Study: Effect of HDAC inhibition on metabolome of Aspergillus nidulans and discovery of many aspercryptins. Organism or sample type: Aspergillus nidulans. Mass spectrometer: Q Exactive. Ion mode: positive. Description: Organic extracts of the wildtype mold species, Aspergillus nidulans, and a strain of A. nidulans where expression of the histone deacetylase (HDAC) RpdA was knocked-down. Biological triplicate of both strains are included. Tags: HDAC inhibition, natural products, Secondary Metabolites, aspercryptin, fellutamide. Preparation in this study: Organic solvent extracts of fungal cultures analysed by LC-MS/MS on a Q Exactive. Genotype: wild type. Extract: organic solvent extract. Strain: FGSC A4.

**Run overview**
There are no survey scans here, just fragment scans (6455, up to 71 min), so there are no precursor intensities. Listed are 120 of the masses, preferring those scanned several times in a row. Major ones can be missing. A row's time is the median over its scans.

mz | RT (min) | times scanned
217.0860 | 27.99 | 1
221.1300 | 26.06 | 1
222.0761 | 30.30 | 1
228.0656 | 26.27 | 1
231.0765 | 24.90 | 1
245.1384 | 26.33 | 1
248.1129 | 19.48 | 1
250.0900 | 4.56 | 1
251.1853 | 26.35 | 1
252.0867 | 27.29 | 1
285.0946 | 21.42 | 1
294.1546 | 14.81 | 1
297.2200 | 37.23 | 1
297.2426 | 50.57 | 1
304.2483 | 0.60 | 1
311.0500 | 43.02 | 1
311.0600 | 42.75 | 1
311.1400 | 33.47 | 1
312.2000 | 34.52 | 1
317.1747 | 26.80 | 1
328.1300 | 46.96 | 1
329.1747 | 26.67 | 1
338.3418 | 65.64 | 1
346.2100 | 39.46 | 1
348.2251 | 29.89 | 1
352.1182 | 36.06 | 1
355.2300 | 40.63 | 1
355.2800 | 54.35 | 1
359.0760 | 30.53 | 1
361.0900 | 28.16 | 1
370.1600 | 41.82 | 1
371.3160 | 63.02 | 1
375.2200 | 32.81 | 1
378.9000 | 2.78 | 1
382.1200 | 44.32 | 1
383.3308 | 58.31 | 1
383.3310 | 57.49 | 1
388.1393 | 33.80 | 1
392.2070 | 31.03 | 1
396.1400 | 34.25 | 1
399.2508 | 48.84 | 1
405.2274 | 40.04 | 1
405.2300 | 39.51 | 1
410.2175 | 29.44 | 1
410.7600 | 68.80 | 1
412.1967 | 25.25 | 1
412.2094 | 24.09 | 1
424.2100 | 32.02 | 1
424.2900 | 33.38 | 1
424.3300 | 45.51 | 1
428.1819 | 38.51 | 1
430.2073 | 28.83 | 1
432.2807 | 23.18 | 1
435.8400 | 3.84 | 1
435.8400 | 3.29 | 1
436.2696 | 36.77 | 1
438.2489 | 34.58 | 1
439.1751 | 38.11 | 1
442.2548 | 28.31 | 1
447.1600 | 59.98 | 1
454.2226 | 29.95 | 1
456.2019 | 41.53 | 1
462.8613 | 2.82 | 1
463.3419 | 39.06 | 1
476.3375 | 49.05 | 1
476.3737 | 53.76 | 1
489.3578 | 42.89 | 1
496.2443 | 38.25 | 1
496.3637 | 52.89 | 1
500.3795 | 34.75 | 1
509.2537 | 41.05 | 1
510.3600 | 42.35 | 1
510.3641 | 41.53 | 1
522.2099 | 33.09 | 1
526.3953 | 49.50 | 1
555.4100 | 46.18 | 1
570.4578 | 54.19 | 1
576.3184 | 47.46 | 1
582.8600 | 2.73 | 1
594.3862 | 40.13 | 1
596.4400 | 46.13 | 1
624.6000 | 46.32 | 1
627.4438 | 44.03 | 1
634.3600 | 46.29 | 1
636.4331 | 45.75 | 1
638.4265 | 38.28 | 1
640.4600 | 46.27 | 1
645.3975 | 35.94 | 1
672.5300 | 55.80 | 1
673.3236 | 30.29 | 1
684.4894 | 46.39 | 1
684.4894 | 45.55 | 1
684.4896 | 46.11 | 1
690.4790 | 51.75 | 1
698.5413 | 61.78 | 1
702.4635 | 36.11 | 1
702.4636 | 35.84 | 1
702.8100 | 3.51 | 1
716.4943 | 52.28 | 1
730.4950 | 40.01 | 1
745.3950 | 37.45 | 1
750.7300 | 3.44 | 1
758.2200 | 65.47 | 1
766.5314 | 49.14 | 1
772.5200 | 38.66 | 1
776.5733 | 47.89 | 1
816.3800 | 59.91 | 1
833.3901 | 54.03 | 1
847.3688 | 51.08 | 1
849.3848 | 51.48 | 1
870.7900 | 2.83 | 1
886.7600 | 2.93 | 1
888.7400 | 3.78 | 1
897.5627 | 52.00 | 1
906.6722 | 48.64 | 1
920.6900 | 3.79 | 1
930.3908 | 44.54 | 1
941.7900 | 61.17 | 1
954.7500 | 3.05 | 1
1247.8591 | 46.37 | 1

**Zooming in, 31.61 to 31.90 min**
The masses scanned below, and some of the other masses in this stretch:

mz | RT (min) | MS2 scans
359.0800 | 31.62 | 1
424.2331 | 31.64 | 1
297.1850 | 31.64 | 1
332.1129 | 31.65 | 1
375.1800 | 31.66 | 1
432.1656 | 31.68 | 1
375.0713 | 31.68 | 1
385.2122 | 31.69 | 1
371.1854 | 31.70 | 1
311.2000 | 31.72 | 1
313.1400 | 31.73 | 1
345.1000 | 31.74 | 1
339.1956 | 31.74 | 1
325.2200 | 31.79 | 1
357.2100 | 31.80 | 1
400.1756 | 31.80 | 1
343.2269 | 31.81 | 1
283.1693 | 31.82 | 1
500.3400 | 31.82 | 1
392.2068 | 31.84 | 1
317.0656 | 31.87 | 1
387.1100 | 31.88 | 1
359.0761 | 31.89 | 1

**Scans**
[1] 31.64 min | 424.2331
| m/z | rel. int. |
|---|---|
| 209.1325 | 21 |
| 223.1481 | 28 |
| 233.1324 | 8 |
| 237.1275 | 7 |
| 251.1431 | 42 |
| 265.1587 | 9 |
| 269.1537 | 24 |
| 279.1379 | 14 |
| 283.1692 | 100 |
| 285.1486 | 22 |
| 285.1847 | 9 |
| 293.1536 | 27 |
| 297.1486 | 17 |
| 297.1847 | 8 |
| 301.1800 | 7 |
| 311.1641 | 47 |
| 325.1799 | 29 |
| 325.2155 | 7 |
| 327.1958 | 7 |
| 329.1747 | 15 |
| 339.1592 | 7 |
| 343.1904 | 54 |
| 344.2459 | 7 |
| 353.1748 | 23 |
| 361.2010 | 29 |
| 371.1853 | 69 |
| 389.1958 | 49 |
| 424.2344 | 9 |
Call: Likely formula C22H30O7 ([M+NH4]+, ion C22H34NO7+). (p = 0.99).
Fragment ions:
- m/z 424.2344 C22H34NO7+ precursor
- m/z 389.1958 C22H29O6+ (loss of H2O + NH3)
- m/z 371.1853 C22H27O5+ (loss of 2 H2O + NH3)
- m/z 361.2010 C21H29O5+ (loss of CH5NO2)
- m/z 353.1748 C22H25O4+
- m/z 343.1904 C21H27O4+
- m/z 339.1592 C21H23O4+
- m/z 329.1747 C20H25O4+
- m/z 327.1958 C21H27O3+
- m/z 325.1799 C21H25O3+
- m/z 311.1641 C20H23O3+
- m/z 301.1800 C19H25O3+
- m/z 297.1847 C20H25O2+
- m/z 297.1486 C19H21O3+
- m/z 293.1536 C20H21O2+
- m/z 285.1847 C19H25O2+
- m/z 283.1692 C19H23O2+
- m/z 279.1379 C19H19O2+
- m/z 265.1587 C19H21O+
- m/z 233.1324 C18H17+
- m/z 223.1481 C17H19+
- m/z 209.1325 C16H17+
Candidates for C22H30O7 [M+NH4]+, with the chance of each:
- C=C1CC23CC1(O)CCC2C1(C=O)CC(O)CC(C)(C(=O)OC)C1C3C(=O)OC, p=0.18
- C=C1C(O)C23CC1(O)CCC2C1(C=O)CCCC(C)(C(=O)OC)C1C3C(=O)OC, p=0.05
- C=C1CC23CC1(O)C(O)CC2C1(C=O)CCCC(C)(C(=O)OC)C1C3C(=O)OC, p=0.05
- C=C1CC23CC1(O)CCC2C1(C=O)CCC(O)C(C)(C(=O)OC)C1C3C(=O)OC, p=0.04
- other, p=0.68

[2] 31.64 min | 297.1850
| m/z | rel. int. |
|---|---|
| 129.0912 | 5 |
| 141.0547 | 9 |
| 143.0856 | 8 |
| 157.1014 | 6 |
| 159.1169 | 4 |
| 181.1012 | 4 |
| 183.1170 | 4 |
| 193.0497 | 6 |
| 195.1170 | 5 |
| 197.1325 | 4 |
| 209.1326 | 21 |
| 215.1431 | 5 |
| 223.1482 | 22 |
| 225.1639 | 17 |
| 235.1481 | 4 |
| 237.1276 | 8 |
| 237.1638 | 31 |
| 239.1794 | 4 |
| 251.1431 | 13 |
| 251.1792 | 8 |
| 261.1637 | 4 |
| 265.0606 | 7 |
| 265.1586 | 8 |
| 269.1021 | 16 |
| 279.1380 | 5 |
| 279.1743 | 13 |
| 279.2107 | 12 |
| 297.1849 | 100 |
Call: The ion is C20H25O2+. (p = 1.00).
Fragment ions:
- m/z 297.1849 C20H25O2+ precursor
- m/z 279.1743 C20H23O+ (loss of H2O)
- m/z 265.1586 C19H21O+ (loss of CH4O)
- m/z 261.1637 C20H21+ (loss of 2 H2O)
- m/z 251.1792 C19H23+ (loss of CH2O2)
- m/z 251.1431 C18H19O+ (loss of C2H6O)
- m/z 239.1794 C18H23+ (loss of C2H2O2)
- m/z 237.1638 C18H21+ (loss of C2H4O2)
- m/z 237.1276 C17H17O+ (loss of C3H8O)
- m/z 235.1481 C18H19+ (loss of C2H6O2)
- m/z 225.1639 C17H21+ (loss of C3H4O2)
- m/z 223.1482 C17H19+ (loss of C3H6O2)
- m/z 215.1431 C15H19O+ (loss of C5H6O)
- m/z 209.1326 C16H17+ (loss of C4H8O2)
- m/z 197.1325 C15H17+
- m/z 195.1170 C15H15+
- m/z 183.1170 C14H15+
- m/z 181.1012 C14H13+
- m/z 159.1169 C12H15+
- m/z 157.1014 C12H13+
- m/z 143.0856 C11H11+
- m/z 129.0912 C7H13O2+

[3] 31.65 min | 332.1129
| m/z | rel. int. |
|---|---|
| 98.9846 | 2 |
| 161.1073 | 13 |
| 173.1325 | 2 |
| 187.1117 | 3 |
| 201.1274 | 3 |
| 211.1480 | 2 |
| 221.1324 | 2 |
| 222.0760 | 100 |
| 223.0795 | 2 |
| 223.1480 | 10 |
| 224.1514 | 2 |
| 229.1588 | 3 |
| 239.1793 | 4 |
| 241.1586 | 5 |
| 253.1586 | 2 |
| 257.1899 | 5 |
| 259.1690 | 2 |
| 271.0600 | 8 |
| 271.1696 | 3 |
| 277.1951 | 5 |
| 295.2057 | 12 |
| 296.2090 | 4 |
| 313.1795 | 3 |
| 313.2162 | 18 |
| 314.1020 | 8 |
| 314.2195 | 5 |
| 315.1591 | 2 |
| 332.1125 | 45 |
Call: Likely formula C17H17NO6 ([M+H]+, ion C17H18NO6+). (p = 0.80).
Fragment ions:
- m/z 332.1125 C17H18NO6+ precursor
- m/z 314.1020 C17H16NO5+ (loss of H2O)
- m/z 271.0600 C15H11O5+ (loss of C2H7NO)
- m/z 222.0760 C11H12NO4+

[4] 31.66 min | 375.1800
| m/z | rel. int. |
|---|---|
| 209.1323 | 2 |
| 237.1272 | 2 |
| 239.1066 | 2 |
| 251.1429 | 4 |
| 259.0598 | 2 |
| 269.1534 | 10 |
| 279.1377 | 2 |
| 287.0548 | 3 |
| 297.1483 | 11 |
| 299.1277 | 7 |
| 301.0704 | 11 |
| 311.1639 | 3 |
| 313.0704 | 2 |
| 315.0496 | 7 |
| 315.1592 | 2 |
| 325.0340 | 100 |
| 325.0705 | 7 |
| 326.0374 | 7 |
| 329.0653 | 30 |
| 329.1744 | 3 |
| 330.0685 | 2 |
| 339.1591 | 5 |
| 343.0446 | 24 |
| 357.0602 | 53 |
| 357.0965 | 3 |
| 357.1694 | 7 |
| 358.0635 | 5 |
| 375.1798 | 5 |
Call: Likely formula C21H26O6 ([M+H]+, ion C21H27O6+). Some main peaks are unassigned, so the spectrum may be mixed.

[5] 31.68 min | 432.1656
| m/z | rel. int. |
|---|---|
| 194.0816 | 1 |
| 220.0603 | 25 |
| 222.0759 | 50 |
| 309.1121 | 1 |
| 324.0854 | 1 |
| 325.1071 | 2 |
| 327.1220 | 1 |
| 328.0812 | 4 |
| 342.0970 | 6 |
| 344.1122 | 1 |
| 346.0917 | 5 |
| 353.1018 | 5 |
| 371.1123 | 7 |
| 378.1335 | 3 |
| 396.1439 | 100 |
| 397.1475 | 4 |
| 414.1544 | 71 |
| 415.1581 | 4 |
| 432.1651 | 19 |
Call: The ion is C22H26NO8+. (p = 0.92).
Fragment ions:
- m/z 432.1651 C22H26NO8+ precursor
- m/z 414.1544 C22H24NO7+ (loss of H2O)
- m/z 396.1439 C22H22NO6+ (loss of 2 H2O)
- m/z 371.1123 C20H19O7+ (loss of C2H7NO)
- m/z 353.1018 C20H17O6+
- m/z 346.0917 C17H16NO7+ (loss of C5H10O)
- m/z 342.0970 C18H16NO6+ (loss of C4H10O2)
- m/z 222.0759 C11H12NO4+
- m/z 220.0603 C11H10NO4+

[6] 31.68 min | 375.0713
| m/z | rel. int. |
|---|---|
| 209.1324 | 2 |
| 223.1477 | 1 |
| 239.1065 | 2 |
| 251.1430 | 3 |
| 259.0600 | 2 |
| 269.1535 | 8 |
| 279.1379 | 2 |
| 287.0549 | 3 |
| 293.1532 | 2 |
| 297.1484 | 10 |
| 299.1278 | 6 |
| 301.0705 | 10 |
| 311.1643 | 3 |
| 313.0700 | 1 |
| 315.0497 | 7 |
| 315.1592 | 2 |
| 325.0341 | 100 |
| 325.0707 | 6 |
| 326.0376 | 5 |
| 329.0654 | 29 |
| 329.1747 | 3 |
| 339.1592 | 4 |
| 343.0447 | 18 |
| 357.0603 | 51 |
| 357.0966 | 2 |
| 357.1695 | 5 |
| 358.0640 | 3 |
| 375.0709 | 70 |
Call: Likely formula C18H14O9 ([M+H]+, ion C18H15O9+). (p = 0.95).
Fragment ions:
- m/z 375.0709 C18H15O9+ precursor
- m/z 357.0603 C18H13O8+ (loss of H2O)
- m/z 343.0447 C17H11O8+ (loss of CH4O)
- m/z 329.0654 C17H13O7+ (loss of CH2O2)
- m/z 325.0341 C17H9O7+
- m/z 315.0497 C16H11O7+ (loss of C2H4O2)
- m/z 301.0705 C16H13O6+ (loss of C2H2O3)

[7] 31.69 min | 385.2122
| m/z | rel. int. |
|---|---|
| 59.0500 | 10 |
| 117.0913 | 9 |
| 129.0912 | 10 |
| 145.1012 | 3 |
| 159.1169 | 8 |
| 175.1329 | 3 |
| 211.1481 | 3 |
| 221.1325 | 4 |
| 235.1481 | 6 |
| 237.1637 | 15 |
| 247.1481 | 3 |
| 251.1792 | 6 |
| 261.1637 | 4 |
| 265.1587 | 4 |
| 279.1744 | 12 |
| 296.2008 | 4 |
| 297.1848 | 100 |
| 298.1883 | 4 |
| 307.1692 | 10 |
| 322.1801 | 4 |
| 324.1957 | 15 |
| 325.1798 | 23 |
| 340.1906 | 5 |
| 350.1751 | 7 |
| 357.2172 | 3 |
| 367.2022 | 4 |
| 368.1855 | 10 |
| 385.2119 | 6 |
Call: The ion is C22H29N2O4+. (p = 0.97).
Fragment ions:
- m/z 385.2119 C22H29N2O4+ precursor
- m/z 368.1855 C22H26NO4+ (loss of NH3)
- m/z 350.1751 C22H24NO3+ (loss of H2O + NH3)
- m/z 340.1906 C21H26NO3+ (loss of CH3NO)
- m/z 325.1798 C21H25O3+ (loss of CH4N2O)
- m/z 324.1957 C21H26NO2+ (loss of CH3NO2)
- m/z 322.1801 C21H24NO2+ (loss of CH5NO2)
- m/z 307.1692 C21H23O2+ (loss of CH6N2O2)
- m/z 297.1848 C20H25O2+ (loss of C2H4N2O2)
- m/z 279.1744 C20H23O+
- m/z 265.1587 C19H21O+
- m/z 251.1792 C19H23+
- m/z 237.1637 C18H21+
- m/z 235.1481 C18H19+
- m/z 159.1169 C12H15+
- m/z 129.0912 C7H13O2+
- m/z 117.0913 C6H13O2+
- m/z 59.0500 C3H7O+

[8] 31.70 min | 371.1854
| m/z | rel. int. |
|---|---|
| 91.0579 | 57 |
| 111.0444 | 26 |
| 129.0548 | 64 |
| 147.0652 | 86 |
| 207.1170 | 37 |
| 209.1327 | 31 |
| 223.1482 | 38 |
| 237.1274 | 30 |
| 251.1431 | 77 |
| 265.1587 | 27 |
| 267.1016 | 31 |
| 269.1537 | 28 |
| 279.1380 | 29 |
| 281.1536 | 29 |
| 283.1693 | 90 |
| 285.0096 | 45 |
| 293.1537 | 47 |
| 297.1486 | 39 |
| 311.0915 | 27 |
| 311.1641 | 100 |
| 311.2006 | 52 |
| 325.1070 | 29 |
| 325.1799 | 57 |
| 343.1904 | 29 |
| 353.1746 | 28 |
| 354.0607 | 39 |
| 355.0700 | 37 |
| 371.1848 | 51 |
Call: The ion is C22H27O5+. Possibly formed in the source. (p = 0.98).
Fragment ions:
- m/z 371.1848 C22H27O5+ precursor
- m/z 353.1746 C22H25O4+ (loss of H2O)
- m/z 343.1904 C21H27O4+ (loss of CO)
- m/z 325.1799 C21H25O3+ (loss of CH2O2)
- m/z 311.1641 C20H23O3+ (loss of C2H4O2)
- m/z 297.1486 C19H21O3+ (loss of C3H6O2)
- m/z 293.1537 C20H21O2+ (loss of C2H6O3)
- m/z 283.1693 C19H23O2+ (loss of C3H4O3)
- m/z 281.1536 C19H21O2+ (loss of C3H6O3)
- m/z 279.1380 C19H19O2+ (loss of C3H8O3)
- m/z 269.1537 C18H21O2+
- m/z 267.1016 C17H15O3+
- m/z 265.1587 C19H21O+
- m/z 251.1431 C18H19O+
- m/z 237.1274 C17H17O+
- m/z 223.1482 C17H19+
- m/z 209.1327 C16H17+
- m/z 207.1170 C16H15+
- m/z 147.0652 C6H11O4+
- m/z 129.0548 C6H9O3+
- m/z 111.0444 C6H7O2+

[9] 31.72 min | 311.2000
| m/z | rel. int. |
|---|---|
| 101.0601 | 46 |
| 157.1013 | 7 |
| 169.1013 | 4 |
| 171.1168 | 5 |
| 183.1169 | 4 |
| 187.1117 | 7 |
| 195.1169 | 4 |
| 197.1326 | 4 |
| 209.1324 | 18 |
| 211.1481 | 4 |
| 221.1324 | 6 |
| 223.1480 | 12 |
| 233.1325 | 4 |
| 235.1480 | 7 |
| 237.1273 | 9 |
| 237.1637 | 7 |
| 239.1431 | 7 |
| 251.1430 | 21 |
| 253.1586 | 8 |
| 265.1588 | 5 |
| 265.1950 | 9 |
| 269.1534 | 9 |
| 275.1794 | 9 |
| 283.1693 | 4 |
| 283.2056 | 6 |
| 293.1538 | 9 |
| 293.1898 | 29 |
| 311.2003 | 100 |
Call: Tentative composition C21H27O2+. (p = 0.86).
Fragment ions:
- m/z 311.2003 C21H27O2+ precursor
- m/z 293.1898 C21H25O+ (loss of H2O)
- m/z 283.2056 C20H27O+ (loss of CO)
- m/z 283.1693 C19H23O2+ (loss of C2H4)
- m/z 275.1794 C21H23+ (loss of 2 H2O)
- m/z 269.1534 C18H21O2+ (loss of C3H6)
- m/z 265.1950 C20H25+ (loss of CH2O2)
- m/z 265.1588 C19H21O+ (loss of C2H6O)
- m/z 253.1586 C18H21O+ (loss of C3H6O)
- m/z 251.1430 C18H19O+ (loss of C3H8O)
- m/z 239.1431 C17H19O+ (loss of C4H8O)
- m/z 237.1637 C18H21+ (loss of C3H6O2)
- m/z 237.1273 C17H17O+ (loss of C4H10O)
- m/z 235.1480 C18H19+ (loss of C3H8O2)
- m/z 233.1325 C18H17+
- m/z 223.1480 C17H19+ (loss of C4H8O2)
- m/z 221.1324 C17H17+ (loss of C4H10O2)
- m/z 211.1481 C16H19+
- m/z 209.1324 C16H17+
- m/z 197.1326 C15H17+
- m/z 195.1169 C15H15+
- m/z 187.1117 C13H15O+
- m/z 183.1169 C14H15+
- m/z 171.1168 C13H15+
- m/z 169.1013 C13H13+
- m/z 157.1013 C12H13+
- m/z 101.0601 C5H9O2+

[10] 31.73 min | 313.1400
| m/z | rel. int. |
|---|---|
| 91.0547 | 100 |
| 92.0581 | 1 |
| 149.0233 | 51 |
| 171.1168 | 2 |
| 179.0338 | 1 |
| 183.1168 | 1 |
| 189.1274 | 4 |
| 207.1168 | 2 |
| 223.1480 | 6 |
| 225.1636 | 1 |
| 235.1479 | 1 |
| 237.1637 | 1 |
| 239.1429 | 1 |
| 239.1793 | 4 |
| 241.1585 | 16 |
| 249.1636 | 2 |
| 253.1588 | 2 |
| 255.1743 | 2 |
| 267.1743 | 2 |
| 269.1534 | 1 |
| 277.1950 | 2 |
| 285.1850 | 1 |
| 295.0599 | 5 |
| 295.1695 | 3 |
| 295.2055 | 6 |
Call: Tentative composition C14H21N2O6+. This ion alone may not settle the call. (p = 0.62).
Fragment ions:
- m/z 149.0233 C8H5O3+
- m/z 91.0547 C7H7+

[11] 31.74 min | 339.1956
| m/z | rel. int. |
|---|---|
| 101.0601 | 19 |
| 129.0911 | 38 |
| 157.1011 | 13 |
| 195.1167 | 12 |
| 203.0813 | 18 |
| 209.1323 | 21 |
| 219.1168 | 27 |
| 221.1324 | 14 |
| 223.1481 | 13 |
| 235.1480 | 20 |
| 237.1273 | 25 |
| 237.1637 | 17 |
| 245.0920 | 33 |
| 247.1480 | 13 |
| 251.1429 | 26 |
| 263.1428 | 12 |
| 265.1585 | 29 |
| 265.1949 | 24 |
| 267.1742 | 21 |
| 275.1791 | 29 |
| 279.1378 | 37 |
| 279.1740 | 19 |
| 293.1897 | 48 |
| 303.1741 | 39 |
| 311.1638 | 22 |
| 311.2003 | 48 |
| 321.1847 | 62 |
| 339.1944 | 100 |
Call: The ion is C22H27O3+. (p = 0.97).
Fragment ions:
- m/z 339.1944 C22H27O3+ precursor
- m/z 321.1847 C22H25O2+ (loss of H2O)
- m/z 311.2003 C21H27O2+ (loss of CO)
- m/z 311.1638 C20H23O3+ (loss of C2H4)
- m/z 303.1741 C22H23O+ (loss of 2 H2O)
- m/z 293.1897 C21H25O+ (loss of CH2O2)
- m/z 279.1740 C20H23O+ (loss of C2H4O2)
- m/z 279.1378 C19H19O2+ (loss of C3H8O)
- m/z 275.1791 C21H23+ (loss of CH2O2 + H2O)
- m/z 267.1742 C19H23O+ (loss of C3H4O2)
- m/z 265.1949 C20H25+ (loss of C2H2O3)
- m/z 265.1585 C19H21O+ (loss of C3H6O2)
- m/z 263.1428 C19H19O+ (loss of C3H8O2)
- m/z 251.1429 C18H19O+ (loss of C4H8O2)
- m/z 247.1480 C19H19+ (loss of C3H8O3)
- m/z 237.1637 C18H21+
- m/z 237.1273 C17H17O+
- m/z 235.1480 C18H19+
- m/z 223.1481 C17H19+
- m/z 221.1324 C17H17+
- m/z 219.1168 C17H15+
- m/z 209.1323 C16H17+
- m/z 195.1167 C15H15+
- m/z 157.1011 C12H13+
- m/z 129.0911 C7H13O2+
- m/z 101.0601 C5H9O2+

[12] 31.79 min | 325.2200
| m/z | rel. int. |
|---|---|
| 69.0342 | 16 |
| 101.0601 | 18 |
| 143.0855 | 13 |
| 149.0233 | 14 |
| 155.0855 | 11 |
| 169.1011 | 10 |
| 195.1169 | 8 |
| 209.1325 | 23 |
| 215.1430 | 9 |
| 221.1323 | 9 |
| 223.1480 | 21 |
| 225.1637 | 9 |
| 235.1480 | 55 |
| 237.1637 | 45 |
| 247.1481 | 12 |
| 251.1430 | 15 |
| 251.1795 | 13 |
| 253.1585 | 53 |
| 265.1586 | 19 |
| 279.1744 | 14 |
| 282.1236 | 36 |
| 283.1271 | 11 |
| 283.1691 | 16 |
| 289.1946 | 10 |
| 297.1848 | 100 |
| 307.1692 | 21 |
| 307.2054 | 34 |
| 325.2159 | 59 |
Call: Low-mass fragments fit 101.0601 C5H9O2+, 69.0342 C4H5O+.

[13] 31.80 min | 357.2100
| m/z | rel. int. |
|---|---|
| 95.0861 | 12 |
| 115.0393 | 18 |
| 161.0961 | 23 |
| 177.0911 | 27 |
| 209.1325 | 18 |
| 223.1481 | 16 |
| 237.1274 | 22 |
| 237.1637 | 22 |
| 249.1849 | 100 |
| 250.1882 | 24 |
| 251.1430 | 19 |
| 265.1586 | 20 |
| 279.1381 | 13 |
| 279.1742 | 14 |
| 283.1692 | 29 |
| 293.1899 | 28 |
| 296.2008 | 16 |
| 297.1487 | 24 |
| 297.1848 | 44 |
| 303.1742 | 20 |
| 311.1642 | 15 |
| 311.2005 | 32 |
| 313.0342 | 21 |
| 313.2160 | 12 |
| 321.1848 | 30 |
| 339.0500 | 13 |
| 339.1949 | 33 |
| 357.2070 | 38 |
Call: Low-mass fragments fit 115.0393 C5H7O3+, 95.0861 C7H11+.

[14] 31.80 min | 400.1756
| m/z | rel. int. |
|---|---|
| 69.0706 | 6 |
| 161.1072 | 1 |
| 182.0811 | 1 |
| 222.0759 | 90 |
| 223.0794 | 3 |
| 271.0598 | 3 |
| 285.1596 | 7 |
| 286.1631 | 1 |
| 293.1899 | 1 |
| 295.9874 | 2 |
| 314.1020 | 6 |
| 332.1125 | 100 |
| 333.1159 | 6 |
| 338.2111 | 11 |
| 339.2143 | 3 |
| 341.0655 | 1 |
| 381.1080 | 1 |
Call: Likely formula C22H25NO6 ([M+H]+, ion C22H26NO6+). (p = 0.74).
Fragment ions:
- m/z 332.1125 C17H18NO6+ (loss of C5H8)
- m/z 314.1020 C17H16NO5+ (loss of C5H10O)
- m/z 222.0759 C11H12NO4+
- m/z 69.0706 C5H9+

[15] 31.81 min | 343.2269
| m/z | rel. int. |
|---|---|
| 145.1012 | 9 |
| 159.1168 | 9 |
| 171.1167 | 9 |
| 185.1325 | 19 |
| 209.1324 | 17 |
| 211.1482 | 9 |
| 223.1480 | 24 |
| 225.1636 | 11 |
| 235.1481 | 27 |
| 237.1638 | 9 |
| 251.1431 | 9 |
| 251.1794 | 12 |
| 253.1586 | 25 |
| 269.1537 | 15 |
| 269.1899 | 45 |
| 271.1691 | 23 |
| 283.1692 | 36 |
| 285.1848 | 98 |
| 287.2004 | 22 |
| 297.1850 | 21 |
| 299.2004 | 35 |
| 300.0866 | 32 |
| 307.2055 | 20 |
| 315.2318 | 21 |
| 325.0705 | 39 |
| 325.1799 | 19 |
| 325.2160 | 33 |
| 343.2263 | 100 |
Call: The ion is C22H31O3+. (p = 1.00).
Fragment ions:
- m/z 343.2263 C22H31O3+ precursor
- m/z 325.2160 C22H29O2+ (loss of H2O)
- m/z 315.2318 C21H31O2+ (loss of CO)
- m/z 307.2055 C22H27O+ (loss of 2 H2O)
- m/z 299.2004 C20H27O2+ (loss of C2H4O)
- m/z 297.1850 C20H25O2+ (loss of C2H6O)
- m/z 287.2004 C19H27O2+ (loss of C3H4O)
- m/z 285.1848 C19H25O2+ (loss of C3H6O)
- m/z 283.1692 C19H23O2+ (loss of C3H8O)
- m/z 271.1691 C18H23O2+ (loss of C4H8O)
- m/z 269.1899 C19H25O+ (loss of C3H6O2)
- m/z 269.1537 C18H21O2+ (loss of C4H10O)
- m/z 253.1586 C18H21O+ (loss of C4H10O2)
- m/z 251.1794 C19H23+ (loss of C3H8O3)
- m/z 237.1638 C18H21+
- m/z 225.1636 C17H21+
- m/z 223.1480 C17H19+
- m/z 211.1482 C16H19+
- m/z 209.1324 C16H17+
- m/z 185.1325 C14H17+
- m/z 171.1167 C13H15+
- m/z 159.1168 C12H15+
- m/z 145.1012 C11H13+

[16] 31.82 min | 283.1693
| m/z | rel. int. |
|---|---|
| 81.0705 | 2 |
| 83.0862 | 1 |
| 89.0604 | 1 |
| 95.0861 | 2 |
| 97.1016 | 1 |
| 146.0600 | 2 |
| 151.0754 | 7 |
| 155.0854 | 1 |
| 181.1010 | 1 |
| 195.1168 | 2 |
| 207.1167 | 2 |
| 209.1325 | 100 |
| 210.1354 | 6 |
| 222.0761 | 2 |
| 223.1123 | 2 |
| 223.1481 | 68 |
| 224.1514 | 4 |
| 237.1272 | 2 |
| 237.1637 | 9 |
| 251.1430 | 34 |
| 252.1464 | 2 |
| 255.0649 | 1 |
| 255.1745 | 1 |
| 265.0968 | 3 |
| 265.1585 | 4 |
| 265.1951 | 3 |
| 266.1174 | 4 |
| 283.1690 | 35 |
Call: The ion is C19H23O2+. (p = 1.00).
Fragment ions:
- m/z 283.1690 C19H23O2+ precursor
- m/z 265.1585 C19H21O+ (loss of H2O)
- m/z 251.1430 C18H19O+ (loss of CH4O)
- m/z 237.1637 C18H21+ (loss of CH2O2)
- m/z 223.1481 C17H19+ (loss of C2H4O2)
- m/z 209.1325 C16H17+ (loss of C3H6O2)
- m/z 151.0754 C9H11O2+

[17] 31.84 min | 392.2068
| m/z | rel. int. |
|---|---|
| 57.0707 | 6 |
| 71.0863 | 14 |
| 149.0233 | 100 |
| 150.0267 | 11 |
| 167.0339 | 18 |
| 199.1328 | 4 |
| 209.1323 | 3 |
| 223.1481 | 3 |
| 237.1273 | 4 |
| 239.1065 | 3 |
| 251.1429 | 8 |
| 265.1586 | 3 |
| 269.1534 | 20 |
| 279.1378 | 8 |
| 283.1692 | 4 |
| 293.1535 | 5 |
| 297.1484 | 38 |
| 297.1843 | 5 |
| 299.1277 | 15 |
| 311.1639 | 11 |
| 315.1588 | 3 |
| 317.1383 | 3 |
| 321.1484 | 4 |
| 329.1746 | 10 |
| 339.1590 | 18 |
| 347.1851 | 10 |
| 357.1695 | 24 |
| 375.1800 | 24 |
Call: Likely formula C21H26O6 ([M+NH4]+, ion C21H30NO6+). (p = 0.93).
Fragment ions:
- m/z 375.1800 C21H27O6+ (loss of NH3)
- m/z 357.1695 C21H25O5+ (loss of H2O + NH3)
- m/z 347.1851 C20H27O5+ (loss of CH3NO)
- m/z 339.1590 C21H23O4+ (loss of 2 H2O + NH3)
- m/z 329.1746 C20H25O4+ (loss of CH5NO2)
- m/z 311.1639 C20H23O3+
- m/z 299.1277 C18H19O4+
- m/z 297.1843 C20H25O2+ (loss of CH5NO4)
- m/z 297.1484 C19H21O3+
- m/z 293.1535 C20H21O2+
- m/z 279.1378 C19H19O2+
- m/z 269.1534 C18H21O2+
- m/z 251.1429 C18H19O+
- m/z 199.1328 C11H19O3+
- m/z 167.0339 C8H7O4+
- m/z 149.0233 C8H5O3+
- m/z 71.0863 C5H11+
- m/z 57.0707 C4H9+

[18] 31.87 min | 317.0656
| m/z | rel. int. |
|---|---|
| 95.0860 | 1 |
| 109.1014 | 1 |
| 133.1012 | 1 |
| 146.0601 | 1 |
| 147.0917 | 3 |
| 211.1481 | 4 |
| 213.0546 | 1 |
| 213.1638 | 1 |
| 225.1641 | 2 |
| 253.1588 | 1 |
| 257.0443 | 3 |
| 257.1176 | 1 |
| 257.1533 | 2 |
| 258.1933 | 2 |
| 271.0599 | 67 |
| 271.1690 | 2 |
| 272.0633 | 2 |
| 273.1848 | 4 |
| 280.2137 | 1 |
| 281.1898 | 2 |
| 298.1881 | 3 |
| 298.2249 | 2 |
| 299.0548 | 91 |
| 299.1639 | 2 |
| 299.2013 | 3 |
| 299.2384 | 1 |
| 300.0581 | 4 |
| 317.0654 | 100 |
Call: Tentative composition C16H13O7+. This spectrum alone may not be enough to confirm it. (p = 0.71).
Fragment ions:
- m/z 317.0654 C16H13O7+ precursor
- m/z 299.0548 C16H11O6+ (loss of H2O)
- m/z 271.0599 C15H11O5+ (loss of CH2O2)

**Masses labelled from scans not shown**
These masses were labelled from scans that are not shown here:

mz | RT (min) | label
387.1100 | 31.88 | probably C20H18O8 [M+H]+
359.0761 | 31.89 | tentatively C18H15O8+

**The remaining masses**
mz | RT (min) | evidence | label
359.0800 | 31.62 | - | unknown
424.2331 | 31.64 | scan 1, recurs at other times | probably C22H30O7 [M+NH4]+ (perhaps background, or a peak's tail)
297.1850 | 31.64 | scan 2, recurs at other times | C20H25O2+ (perhaps background, or a peak's tail)
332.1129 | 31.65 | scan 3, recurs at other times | probably C17H17NO6 [M+H]+ (perhaps background, or a peak's tail)
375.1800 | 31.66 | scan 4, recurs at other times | probably C21H26O6 [M+H]+ (the spectrum may be mixed) (perhaps background, or a peak's tail)
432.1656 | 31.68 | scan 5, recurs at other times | C22H26NO8+ (perhaps background, or a peak's tail)
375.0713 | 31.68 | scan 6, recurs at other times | probably C18H14O9 [M+H]+ (perhaps background, or a peak's tail)
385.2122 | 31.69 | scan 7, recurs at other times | C22H29N2O4+ (perhaps background, or a peak's tail)
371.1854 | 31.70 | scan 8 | C22H27O5+
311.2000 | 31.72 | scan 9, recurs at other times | tentatively C21H27O2+ (perhaps background, or a peak's tail)
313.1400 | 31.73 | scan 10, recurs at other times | tentatively C14H21N2O6+ (perhaps background, or a peak's tail)
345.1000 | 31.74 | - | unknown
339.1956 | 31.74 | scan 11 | C22H27O3+
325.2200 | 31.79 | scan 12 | unknown
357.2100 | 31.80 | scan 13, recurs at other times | unknown (perhaps background, or a peak's tail)
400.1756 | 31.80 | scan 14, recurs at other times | probably C22H25NO6 [M+H]+ (perhaps background, or a peak's tail)
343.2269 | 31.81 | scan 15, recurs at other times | C22H31O3+ (perhaps background, or a peak's tail)
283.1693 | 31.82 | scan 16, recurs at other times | C19H23O2+ (perhaps background, or a peak's tail)
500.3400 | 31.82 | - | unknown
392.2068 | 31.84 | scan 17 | probably C21H26O6 [M+NH4]+
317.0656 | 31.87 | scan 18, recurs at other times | tentatively C16H13O7+ (perhaps background, or a peak's tail)